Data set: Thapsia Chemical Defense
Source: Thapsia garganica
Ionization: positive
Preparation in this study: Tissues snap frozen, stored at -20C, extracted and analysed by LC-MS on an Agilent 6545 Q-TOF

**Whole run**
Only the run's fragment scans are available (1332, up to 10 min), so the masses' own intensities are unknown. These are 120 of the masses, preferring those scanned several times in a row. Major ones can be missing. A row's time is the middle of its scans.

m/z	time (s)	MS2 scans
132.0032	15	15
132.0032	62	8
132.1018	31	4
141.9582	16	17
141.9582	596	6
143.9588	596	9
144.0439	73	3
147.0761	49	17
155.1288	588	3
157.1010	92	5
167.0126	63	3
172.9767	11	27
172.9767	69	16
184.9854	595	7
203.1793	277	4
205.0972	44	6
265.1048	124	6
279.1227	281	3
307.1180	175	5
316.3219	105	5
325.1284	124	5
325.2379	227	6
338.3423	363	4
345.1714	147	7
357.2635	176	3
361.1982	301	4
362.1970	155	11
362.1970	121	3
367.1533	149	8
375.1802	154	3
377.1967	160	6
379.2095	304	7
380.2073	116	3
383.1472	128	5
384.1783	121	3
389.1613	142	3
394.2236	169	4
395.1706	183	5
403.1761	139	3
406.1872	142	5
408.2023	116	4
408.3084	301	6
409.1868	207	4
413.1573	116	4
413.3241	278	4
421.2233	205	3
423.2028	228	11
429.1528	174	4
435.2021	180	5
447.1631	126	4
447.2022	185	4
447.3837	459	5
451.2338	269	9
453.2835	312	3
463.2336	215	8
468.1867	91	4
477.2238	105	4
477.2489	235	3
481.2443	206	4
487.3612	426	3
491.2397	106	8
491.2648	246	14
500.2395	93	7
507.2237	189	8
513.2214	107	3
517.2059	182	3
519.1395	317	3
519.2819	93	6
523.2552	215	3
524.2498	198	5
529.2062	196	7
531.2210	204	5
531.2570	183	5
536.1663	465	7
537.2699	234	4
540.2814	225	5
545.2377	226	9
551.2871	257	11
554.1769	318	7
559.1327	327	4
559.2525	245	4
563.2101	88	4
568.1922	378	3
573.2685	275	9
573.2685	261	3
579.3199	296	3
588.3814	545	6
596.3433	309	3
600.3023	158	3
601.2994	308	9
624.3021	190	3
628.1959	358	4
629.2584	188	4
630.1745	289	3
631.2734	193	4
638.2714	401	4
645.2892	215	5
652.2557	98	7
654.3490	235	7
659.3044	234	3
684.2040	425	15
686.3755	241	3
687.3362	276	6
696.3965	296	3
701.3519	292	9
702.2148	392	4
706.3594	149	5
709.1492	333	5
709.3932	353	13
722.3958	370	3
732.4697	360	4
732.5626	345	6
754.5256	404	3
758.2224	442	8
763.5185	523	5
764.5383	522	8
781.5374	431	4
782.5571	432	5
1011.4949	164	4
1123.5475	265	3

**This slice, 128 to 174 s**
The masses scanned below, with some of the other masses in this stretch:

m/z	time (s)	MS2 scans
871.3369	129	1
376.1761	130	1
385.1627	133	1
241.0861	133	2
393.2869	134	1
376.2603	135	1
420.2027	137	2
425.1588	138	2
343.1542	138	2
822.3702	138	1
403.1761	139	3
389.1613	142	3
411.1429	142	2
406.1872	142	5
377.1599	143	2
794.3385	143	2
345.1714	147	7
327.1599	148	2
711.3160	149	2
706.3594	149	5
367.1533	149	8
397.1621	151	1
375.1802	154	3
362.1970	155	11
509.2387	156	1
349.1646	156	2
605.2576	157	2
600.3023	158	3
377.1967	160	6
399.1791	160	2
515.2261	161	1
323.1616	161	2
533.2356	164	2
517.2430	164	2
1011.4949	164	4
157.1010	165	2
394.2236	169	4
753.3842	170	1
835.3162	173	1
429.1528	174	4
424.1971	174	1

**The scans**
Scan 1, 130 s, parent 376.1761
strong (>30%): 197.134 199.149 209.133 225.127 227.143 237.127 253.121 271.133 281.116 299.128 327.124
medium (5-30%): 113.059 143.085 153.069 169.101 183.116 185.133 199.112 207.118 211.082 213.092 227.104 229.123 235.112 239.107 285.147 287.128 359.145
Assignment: C20H26NO6+; most likely C20H22O6 as [M+NH4]+. No structure assigned.
Annotated peaks:
- 113.059: C6H9O2+
- 143.085: C11H11+
- 153.069: C12H9+
- 169.101: C13H13+
- 183.116: C14H15+
- 185.133: C14H17+
- 199.112: C14H15O+
- 209.133: C16H17+
- 225.127: C16H17O+
- 227.143: C16H19O+
- 229.123: C15H17O2+
- 235.112: C17H15O+
- 237.127: C17H17O+
- 253.121: C17H17O2+
- 271.133: C17H19O3+
- 281.116: C18H17O3+
- 285.147: C18H21O3+ (loss of C2H5NO3)
- 287.128: C17H19O4+ (loss of C3H7NO2)
- 299.128: C18H19O4+ (loss of C2H7NO2)

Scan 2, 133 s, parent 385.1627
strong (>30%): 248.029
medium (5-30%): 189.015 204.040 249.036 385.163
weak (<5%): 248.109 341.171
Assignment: C20H26NaO6+; most likely C20H26O6 as [M+Na]+. No structure assigned.
Annotated peaks:
- 189.015: C8H6NaO4+
- 248.029: C10H9NaO6+•
- 249.036: C10H10NaO6+
- 385.163: precursor

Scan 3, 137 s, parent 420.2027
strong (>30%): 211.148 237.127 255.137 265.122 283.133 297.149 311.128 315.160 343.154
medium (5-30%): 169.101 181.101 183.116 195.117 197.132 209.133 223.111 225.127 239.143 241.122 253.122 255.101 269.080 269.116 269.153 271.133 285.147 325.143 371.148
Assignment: C22H30NO7+; most likely C22H26O7 as [M+NH4]+. No structure assigned.
Possible structures for C22H26O7 [M+NH4]+ (probability):
- C=C1CC23CC1CCC2C12OC(=O)C(C)(C4OC4C1OC(C)=O)C2C3C(=O)OC, p=0.08
- C=CC1(C)CCC2C(C)(COC(C)=O)C3C=C4C=C(OC)OC(=O)C1C42OC3=O, p=0.07
- none of these, p=0.85
Annotated peaks:
- 169.101: C13H13+
- 181.101: C14H13+
- 183.116: C14H15+
- 195.117: C15H15+
- 197.132: C15H17+
- 209.133: C16H17+
- 211.148: C16H19+
- 223.111: C16H15O+
- 225.127: C16H17O+
- 237.127: C17H17O+
- 239.143: C17H19O+
- 241.122: C16H17O2+
- 253.122: C17H17O2+
- 255.101: C16H15O3+
- 255.137: C17H19O2+
- 269.116: C17H17O3+
- 269.153: C18H21O2+
- 271.133: C17H19O3+
- 283.133: C18H19O3+
- 285.147: C18H21O3+
- 297.149: C19H21O3+
- 311.128: C19H19O4+
- 315.160: C19H23O4+
- 325.143: C20H21O4+
- 343.154: C20H23O5+ (loss of C2H7NO2)
- 371.148: C21H23O6+

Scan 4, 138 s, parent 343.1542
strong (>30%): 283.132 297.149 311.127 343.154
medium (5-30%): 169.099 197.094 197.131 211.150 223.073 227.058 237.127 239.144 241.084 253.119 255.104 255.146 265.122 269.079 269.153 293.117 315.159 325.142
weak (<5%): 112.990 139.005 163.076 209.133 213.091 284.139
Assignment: Ion formula C20H23O5+; adduct and structure open. Possibly formed in the source.
Annotated peaks:
- 163.076: C10H11O2+
- 197.131: C15H17+
- 213.091: C14H13O2+
- 237.127: C17H17O+
- 241.084: C15H13O3+
- 265.122: C18H17O2+ (loss of C2H6O3)
- 269.153: C18H21O2+ (loss of C2H2O3)
- 283.132: C18H19O3+ (loss of C2H4O2)
- 293.117: C19H17O3+
- 297.149: C19H21O3+ (loss of CH2O2)
- 311.127: C19H19O4+ (loss of CH4O)
- 315.159: C19H23O4+ (loss of CO)
- 325.142: C20H21O4+ (loss of H2O)
- 343.154: precursor

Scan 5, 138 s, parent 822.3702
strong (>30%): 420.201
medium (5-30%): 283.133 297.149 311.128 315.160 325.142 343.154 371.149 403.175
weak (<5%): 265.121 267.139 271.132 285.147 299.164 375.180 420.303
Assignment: Appears at about the same time as scan 3, and together they fit one molecule, C22H26O7, as [M+NH4]+ there and [2M+NH4]+ here. That would make the ion C44H56NO14+.
Annotated peaks:
- 283.133: C18H19O3+
- 297.149: C19H21O3+
- 311.128: C19H19O4+
- 315.160: C19H23O4+
- 325.142: C20H21O4+
- 343.154: C20H23O5+
- 371.149: C21H23O6+
- 375.180: C21H27O6+
- 403.175: C22H27O7+
- 420.201: C22H30NO7+

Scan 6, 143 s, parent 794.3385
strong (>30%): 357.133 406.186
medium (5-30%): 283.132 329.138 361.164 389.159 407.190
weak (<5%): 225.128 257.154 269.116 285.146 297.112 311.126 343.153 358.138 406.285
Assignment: [2M+NH4]+ of C21H24O7; a weak lead is CCC(C)C(=O)OC1C(OC(C)=O)c2c(ccc3ccc(=O)oc23)OC1(C)C or something close to it. Another ion of the same compound would help confirm this.
Annotated peaks:
- 269.116: C17H17O3+
- 283.132: C18H19O3+
- 311.126: C19H19O4+
- 329.138: C19H21O5+
- 343.153: C20H23O5+
- 357.133: C20H21O6+
- 361.164: C20H25O6+
- 389.159: C21H25O7+
- 406.186: C21H28NO7+

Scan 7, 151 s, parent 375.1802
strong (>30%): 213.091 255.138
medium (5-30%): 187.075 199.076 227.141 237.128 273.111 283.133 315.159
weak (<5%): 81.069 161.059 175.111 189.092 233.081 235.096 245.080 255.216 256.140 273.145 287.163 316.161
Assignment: C21H27O6+; most likely C21H26O6 as [M+H]+. No structure assigned.
Annotated peaks:
- 161.059: C10H9O2+
- 187.075: C12H11O2+
- 199.076: C13H11O2+
- 213.091: C14H13O2+
- 237.128: C17H17O+
- 255.138: C17H19O2+
- 273.111: C16H17O4+
- 283.133: C18H19O3+ (loss of C3H8O3)
- 315.159: C19H23O4+ (loss of C2H4O2)

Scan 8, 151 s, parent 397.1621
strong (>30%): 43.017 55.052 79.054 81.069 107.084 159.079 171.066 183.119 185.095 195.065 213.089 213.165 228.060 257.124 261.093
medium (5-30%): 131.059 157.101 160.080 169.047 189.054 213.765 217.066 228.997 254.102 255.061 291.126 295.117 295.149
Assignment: Elutes with scan 7, and the two masses fit one molecule, C21H26O6, as [M+H]+ there and [M+Na]+ here. That would make the ion C21H26NaO6+.
Annotated peaks:
- 43.017: C2H3O+
- 79.054: C6H7+
- 81.069: C6H9+
- 107.084: C8H11+
- 157.101: C12H13+
- 169.047: C6H10NaO4+
- 171.066: C8H11O4+
- 185.095: C13H13O+
- 189.054: C11H9O3+
- 195.065: C10H11O4+
- 213.089: C12H14NaO2+
- 255.061: C13H12NaO4+
- 295.117: C15H19O6+

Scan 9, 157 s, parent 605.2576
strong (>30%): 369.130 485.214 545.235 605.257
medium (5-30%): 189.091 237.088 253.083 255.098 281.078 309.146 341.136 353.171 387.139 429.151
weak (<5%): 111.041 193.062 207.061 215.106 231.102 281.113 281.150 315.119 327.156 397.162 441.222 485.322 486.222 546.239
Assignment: C29H42NaO12+; most likely C29H42O12 as [M+Na]+. No structure assigned.
Annotated peaks:
- 189.091: C12H13O2+
- 193.062: C12H10NaO+
- 215.106: C14H15O2+
- 237.088: C14H14NaO2+
- 253.083: C14H14NaO3+
- 255.098: C14H16NaO3+
- 281.078: C15H14NaO4+
- 281.150: C17H22NaO2+
- 309.146: C18H22NaO3+
- 353.171: C20H26NaO4+
- 369.130: C19H22NaO6+
- 387.139: C19H24NaO7+
- 397.162: C21H26NaO6+
- 429.151: C21H26NaO8+
- 441.222: C24H34NaO6+
- 545.235: C27H38NaO10+ (loss of C2H4O2)
- 605.257: precursor

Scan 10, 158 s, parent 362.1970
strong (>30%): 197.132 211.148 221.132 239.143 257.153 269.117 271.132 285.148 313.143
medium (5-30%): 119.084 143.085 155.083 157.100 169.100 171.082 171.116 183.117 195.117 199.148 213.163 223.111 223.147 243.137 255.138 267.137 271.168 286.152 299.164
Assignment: Reads as calcium adduct ion (CaC16H34O6+).

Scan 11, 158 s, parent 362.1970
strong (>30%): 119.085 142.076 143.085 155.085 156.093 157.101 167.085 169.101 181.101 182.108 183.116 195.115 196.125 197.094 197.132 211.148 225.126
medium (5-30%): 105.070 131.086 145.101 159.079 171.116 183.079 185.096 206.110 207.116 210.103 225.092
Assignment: Reads as calcium adduct ion (CaC16H34O6+).

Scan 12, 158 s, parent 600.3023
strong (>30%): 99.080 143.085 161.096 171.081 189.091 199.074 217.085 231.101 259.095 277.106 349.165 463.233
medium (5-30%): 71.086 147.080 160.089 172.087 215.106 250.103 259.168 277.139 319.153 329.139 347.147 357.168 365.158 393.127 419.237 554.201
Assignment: Appears at about the same time as scan 9, and together they fit one molecule, C29H42O12, as [M+Na]+ there and [M+NH4]+ here. So this ion is probably C29H46NO12+.
Annotated peaks:
- 99.080: C6H11O+
- 143.085: C11H11+
- 147.080: C10H11O+
- 160.089: C11H12O+•
- 161.096: C11H13O+
- 171.081: C12H11O+
- 189.091: C12H13O2+
- 215.106: C14H15O2+
- 217.085: C13H13O3+
- 231.101: C14H15O3+
- 259.095: C15H15O4+
- 259.168: C17H23O2+
- 277.106: C15H17O5+
- 319.153: C18H23O5+
- 329.139: C19H21O5+
- 347.147: C19H23O6+
- 349.165: C19H25O6+
- 365.158: C19H25O7+
- 393.127: C15H23NO11+•
- 463.233: C25H35O8+

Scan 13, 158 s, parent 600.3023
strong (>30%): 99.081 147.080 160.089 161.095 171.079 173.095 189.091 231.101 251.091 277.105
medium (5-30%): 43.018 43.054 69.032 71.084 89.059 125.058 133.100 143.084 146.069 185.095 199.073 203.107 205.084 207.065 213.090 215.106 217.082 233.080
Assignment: Elutes with scan 9, and the two masses fit one molecule, C29H42O12, as [M+Na]+ there and [M+NH4]+ here. The ion is then C29H46NO12+.
Annotated peaks:
- 43.018: C2H3O+
- 43.054: C3H7+
- 71.084: C5H11+
- 89.059: C4H9O2+
- 143.084: C11H11+
- 147.080: C10H11O+
- 160.089: C11H12O+•
- 161.095: C11H13O+
- 171.079: C12H11O+
- 185.095: C13H13O+
- 189.091: C12H13O2+
- 207.065: C11H11O4+
- 213.090: C14H13O2+
- 215.106: C14H15O2+
- 231.101: C14H15O3+
- 233.080: C13H13O4+
- 251.091: C13H15O5+

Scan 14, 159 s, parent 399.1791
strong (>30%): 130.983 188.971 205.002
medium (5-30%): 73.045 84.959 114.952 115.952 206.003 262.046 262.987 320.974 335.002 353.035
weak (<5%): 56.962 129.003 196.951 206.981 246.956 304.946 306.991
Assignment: Ion formula probably C21H28NaO6+. A better scan would help confirm this. Some main peaks are unassigned, so the spectrum may be mixed.

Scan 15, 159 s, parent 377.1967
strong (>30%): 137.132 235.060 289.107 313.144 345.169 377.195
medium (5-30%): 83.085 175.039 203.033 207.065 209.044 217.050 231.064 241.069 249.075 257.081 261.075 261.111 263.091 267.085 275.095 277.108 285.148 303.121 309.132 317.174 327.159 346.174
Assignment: Ion formula probably C21H29O6+. A better scan would help confirm this.
Annotated peaks:
- 83.085: C6H11+
- 137.132: C10H17+
- 175.039: C10H7O3+
- 203.033: C11H7O4+
- 207.065: C11H11O4+
- 209.044: C10H9O5+
- 217.050: C12H9O4+
- 231.064: C13H11O4+
- 235.060: C12H11O5+
- 241.069: C11H13O6+
- 249.075: C13H13O5+
- 261.075: C14H13O5+
- 261.111: C15H17O4+
- 263.091: C14H15O5+
- 267.085: C13H15O6+
- 285.148: C18H21O3+ (loss of C3H8O3)
- 289.107: C16H17O5+ (loss of C5H12O)
- 303.121: C17H19O5+ (loss of C4H10O)
- 309.132: C16H21O6+ (loss of C5H8)
- 313.144: C19H21O4+
- 317.174: C19H25O4+ (loss of C2H4O2)
- 327.159: C20H23O4+
- 345.169: C20H25O5+ (loss of CH4O)
- 377.195: precursor

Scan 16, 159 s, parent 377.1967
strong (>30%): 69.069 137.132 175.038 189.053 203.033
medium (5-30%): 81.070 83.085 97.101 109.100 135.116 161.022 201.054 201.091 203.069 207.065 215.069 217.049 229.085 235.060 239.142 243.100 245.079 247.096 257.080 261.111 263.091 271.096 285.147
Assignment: Ion formula probably C21H29O6+. A better scan would help confirm this.
Annotated peaks:
- 69.069: C5H9+
- 81.070: C6H9+
- 83.085: C6H11+
- 97.101: C7H13+
- 109.100: C8H13+
- 135.116: C10H15+
- 137.132: C10H17+
- 161.022: C9H5O3+
- 175.038: C10H7O3+
- 189.053: C11H9O3+
- 201.054: C12H9O3+
- 201.091: C13H13O2+
- 203.033: C11H7O4+
- 203.069: C12H11O3+
- 207.065: C11H11O4+
- 215.069: C13H11O3+
- 217.049: C12H9O4+
- 229.085: C14H13O3+
- 235.060: C12H11O5+
- 239.142: C17H19O+
- 243.100: C15H15O3+
- 245.079: C14H13O4+
- 247.096: C14H15O4+
- 261.111: C15H17O4+
- 263.091: C14H15O5+
- 285.147: C18H21O3+ (loss of C3H8O3)

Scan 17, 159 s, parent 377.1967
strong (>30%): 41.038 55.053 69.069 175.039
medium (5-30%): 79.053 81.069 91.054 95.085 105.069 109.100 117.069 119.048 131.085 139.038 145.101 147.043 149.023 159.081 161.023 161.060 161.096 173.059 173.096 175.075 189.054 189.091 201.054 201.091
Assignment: Ion formula probably C21H29O6+. A better scan would help confirm this.
Annotated peaks:
- 41.038: C3H5+
- 55.053: C4H7+
- 69.069: C5H9+
- 79.053: C6H7+
- 81.069: C6H9+
- 91.054: C7H7+
- 95.085: C7H11+
- 105.069: C8H9+
- 109.100: C8H13+
- 117.069: C9H9+
- 119.048: C8H7O+
- 131.085: C10H11+
- 139.038: C7H7O3+
- 145.101: C11H13+
- 147.043: C9H7O2+
- 149.023: C8H5O3+
- 159.081: C11H11O+
- 161.023: C9H5O3+
- 161.060: C10H9O2+
- 161.096: C11H13O+
- 173.059: C11H9O2+
- 173.096: C12H13O+
- 175.039: C10H7O3+
- 175.075: C11H11O2+
- 189.054: C11H9O3+
- 189.091: C12H13O2+
- 201.054: C12H9O3+
- 201.091: C13H13O2+

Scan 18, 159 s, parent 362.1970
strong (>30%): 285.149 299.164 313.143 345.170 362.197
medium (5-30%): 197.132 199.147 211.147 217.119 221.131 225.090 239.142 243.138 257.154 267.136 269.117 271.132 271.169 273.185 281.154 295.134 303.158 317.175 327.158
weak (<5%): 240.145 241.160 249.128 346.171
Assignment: Reads as calcium adduct ion (CaC16H34O6+).

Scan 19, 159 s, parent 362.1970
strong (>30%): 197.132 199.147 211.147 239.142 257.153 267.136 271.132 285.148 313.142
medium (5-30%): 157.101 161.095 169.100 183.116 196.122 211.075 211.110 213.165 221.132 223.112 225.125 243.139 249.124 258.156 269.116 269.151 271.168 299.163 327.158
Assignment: Reads as calcium adduct ion (CaC16H34O6+).

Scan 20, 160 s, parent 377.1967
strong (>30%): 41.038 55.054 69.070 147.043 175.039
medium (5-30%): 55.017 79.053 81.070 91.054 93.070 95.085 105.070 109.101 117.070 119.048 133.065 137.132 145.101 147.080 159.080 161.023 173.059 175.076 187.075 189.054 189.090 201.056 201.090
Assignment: Ion formula probably C21H29O6+. A better scan would help confirm this.
Annotated peaks:
- 41.038: C3H5+
- 55.017: C3H3O+
- 55.054: C4H7+
- 69.070: C5H9+
- 79.053: C6H7+
- 81.070: C6H9+
- 91.054: C7H7+
- 93.070: C7H9+
- 95.085: C7H11+
- 105.070: C8H9+
- 109.101: C8H13+
- 117.070: C9H9+
- 119.048: C8H7O+
- 133.065: C9H9O+
- 137.132: C10H17+
- 145.101: C11H13+
- 147.043: C9H7O2+
- 147.080: C10H11O+
- 159.080: C11H11O+
- 161.023: C9H5O3+
- 173.059: C11H9O2+
- 175.039: C10H7O3+
- 175.076: C11H11O2+
- 187.075: C12H11O2+
- 189.054: C11H9O3+
- 189.090: C12H13O2+
- 201.090: C13H13O2+

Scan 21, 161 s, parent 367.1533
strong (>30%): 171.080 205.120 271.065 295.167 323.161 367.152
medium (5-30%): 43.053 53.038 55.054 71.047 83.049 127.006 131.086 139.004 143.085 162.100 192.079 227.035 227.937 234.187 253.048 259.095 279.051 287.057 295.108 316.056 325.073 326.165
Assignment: Ion formula probably C20H24NaO5+. A better scan would help confirm this.
Annotated peaks:
- 43.053: C3H7+
- 53.038: C4H5+
- 55.054: C4H7+
- 83.049: C5H7O+
- 131.086: C10H11+
- 143.085: C11H11+
- 171.080: C12H11O+
- 205.120: C11H18NaO2+
- 259.095: C15H15O4+
- 295.167: C18H24NaO2+ (loss of C2O3)
- 323.161: C19H24NaO3+ (loss of CO2)
- 367.152: precursor

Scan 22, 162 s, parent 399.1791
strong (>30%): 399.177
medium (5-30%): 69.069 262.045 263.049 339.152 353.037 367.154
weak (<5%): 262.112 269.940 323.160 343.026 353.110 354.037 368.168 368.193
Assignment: Ion formula probably C21H28NaO6+. A better scan would help confirm this.

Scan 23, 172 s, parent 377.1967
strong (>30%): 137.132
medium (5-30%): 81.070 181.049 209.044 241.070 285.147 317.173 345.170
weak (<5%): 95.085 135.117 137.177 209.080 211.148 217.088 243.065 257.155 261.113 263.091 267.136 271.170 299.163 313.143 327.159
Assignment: C21H29O6+; most likely C21H28O6 as [M+H]+. No structure assigned.
Annotated peaks:
- 81.070: C6H9+
- 95.085: C7H11+
- 137.132: C10H17+
- 181.049: C9H9O4+
- 209.044: C10H9O5+
- 241.070: C11H13O6+
- 285.147: C18H21O3+ (loss of C3H8O3)
- 317.173: C19H25O4+ (loss of C2H4O2)
- 345.170: C20H25O5+ (loss of CH4O)

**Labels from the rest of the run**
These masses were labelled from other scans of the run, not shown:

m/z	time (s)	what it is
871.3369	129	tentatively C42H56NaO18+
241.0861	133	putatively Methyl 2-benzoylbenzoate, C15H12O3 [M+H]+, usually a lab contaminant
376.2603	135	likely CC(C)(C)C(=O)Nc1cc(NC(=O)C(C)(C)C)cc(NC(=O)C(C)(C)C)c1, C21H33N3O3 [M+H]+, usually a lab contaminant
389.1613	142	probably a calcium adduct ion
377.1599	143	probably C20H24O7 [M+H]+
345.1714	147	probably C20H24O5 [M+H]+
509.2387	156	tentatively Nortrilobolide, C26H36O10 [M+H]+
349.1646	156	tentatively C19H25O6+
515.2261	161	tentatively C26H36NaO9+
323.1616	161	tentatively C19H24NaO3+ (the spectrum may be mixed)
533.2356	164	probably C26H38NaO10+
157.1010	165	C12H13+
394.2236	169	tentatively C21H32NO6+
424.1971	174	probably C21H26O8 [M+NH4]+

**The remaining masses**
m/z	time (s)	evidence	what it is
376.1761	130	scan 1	probably C20H22O6 [M+NH4]+
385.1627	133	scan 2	probably C20H26O6 [M+Na]+
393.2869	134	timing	probably [M+NH4]+ of the molecule that gives 376.2603 (C21H33N3O3), usually a lab contaminant
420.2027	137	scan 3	probably C22H26O7 [M+NH4]+
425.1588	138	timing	probably [M+Na]+ of the molecule that gives 420.2027 (C22H26O7)
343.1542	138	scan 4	C20H23O5+
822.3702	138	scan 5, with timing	probably [2M+NH4]+ of the molecule that gives 420.2027 (C22H26O7)
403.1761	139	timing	probably [M+H]+ of the molecule that gives 420.2027 (C22H26O7)
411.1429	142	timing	probably [M+Na]+ of the molecule that gives 794.3385 (C21H24O7)
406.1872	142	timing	probably [M+NH4]+ of the molecule that gives 794.3385 (C21H24O7)
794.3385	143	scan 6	tentatively CCC(C)C(=O)OC1C(OC(C)=O)c2c(ccc3ccc(=O)oc23)OC1(C)C or an isomer, C21H24O7 [2M+NH4]+
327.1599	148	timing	probably [M+H-H2O]+ of the molecule that gives 345.1714 (C20H24O5)
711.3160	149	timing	probably [2M+Na]+ of the molecule that gives 345.1714 (C20H24O5)
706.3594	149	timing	probably [2M+NH4]+ of the molecule that gives 345.1714 (C20H24O5)
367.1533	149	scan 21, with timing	probably [M+Na]+ of the molecule that gives 345.1714 (C20H24O5)
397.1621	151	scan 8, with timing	probably [M+Na]+ of the molecule that gives 375.1802 (C21H26O6)
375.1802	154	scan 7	probably C21H26O6 [M+H]+
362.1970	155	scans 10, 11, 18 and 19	probably a calcium adduct ion
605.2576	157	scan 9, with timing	probably [M+Na]+ of the molecule that gives 600.3023 (C29H42O12)
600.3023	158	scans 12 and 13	probably C29H42O12 [M+NH4]+
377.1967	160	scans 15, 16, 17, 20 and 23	probably C21H28O6 [M+H]+
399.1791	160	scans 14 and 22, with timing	probably [M+Na]+ of the molecule that gives 377.1967 (C21H28O6)
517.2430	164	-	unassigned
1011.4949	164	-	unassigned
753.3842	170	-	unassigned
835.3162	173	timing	probably [2M+Na]+ of the molecule that gives 424.1971 (C21H26O8)
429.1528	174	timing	probably [M+Na]+ of the molecule that gives 424.1971 (C21H26O8)

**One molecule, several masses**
- At 135 s, 2 masses probably come from one molecule, likely CC(C)(C)C(=O)Nc1cc(NC(=O)C(C)(C)C)cc(NC(=O)C(C)(C)C)c1 (C21H33N3O3), usually a lab contaminant: 376.2603 [M+H]+ and 393.2869 [M+NH4]+.
- At 137 s, 4 masses probably come from one molecule, C22H26O7: 420.2027 [M+NH4]+, 403.1761 [M+H]+, 425.1588 [M+Na]+ and 822.3702 [2M+NH4]+.
- At 143 s, 3 masses probably come from one molecule, tentatively CCC(C)C(=O)OC1C(OC(C)=O)c2c(ccc3ccc(=O)oc23)OC1(C)C or an isomer (C21H24O7): 794.3385 [2M+NH4]+, 411.1429 [M+Na]+ and 406.1872 [M+NH4]+.
- At 147 s, 5 masses probably come from one molecule, C20H24O5: 345.1714 [M+H]+, 367.1533 [M+Na]+, 327.1599 [M+H-H2O]+, 711.3160 [2M+Na]+ and 706.3594 [2M+NH4]+.
- At 154 s, 2 masses probably come from one molecule, C21H26O6: 375.1802 [M+H]+ and 397.1621 [M+Na]+.
- At 158 s, 2 masses probably come from one molecule, C29H42O12: 600.3023 [M+NH4]+ and 605.2576 [M+Na]+.
- At 160 s, 2 masses probably come from one molecule, C21H28O6: 377.1967 [M+H]+ and 399.1791 [M+Na]+.
- At 174 s, 3 masses probably come from one molecule, C21H26O8: 424.1971 [M+NH4]+, 429.1528 [M+Na]+ and 835.3162 [2M+Na]+.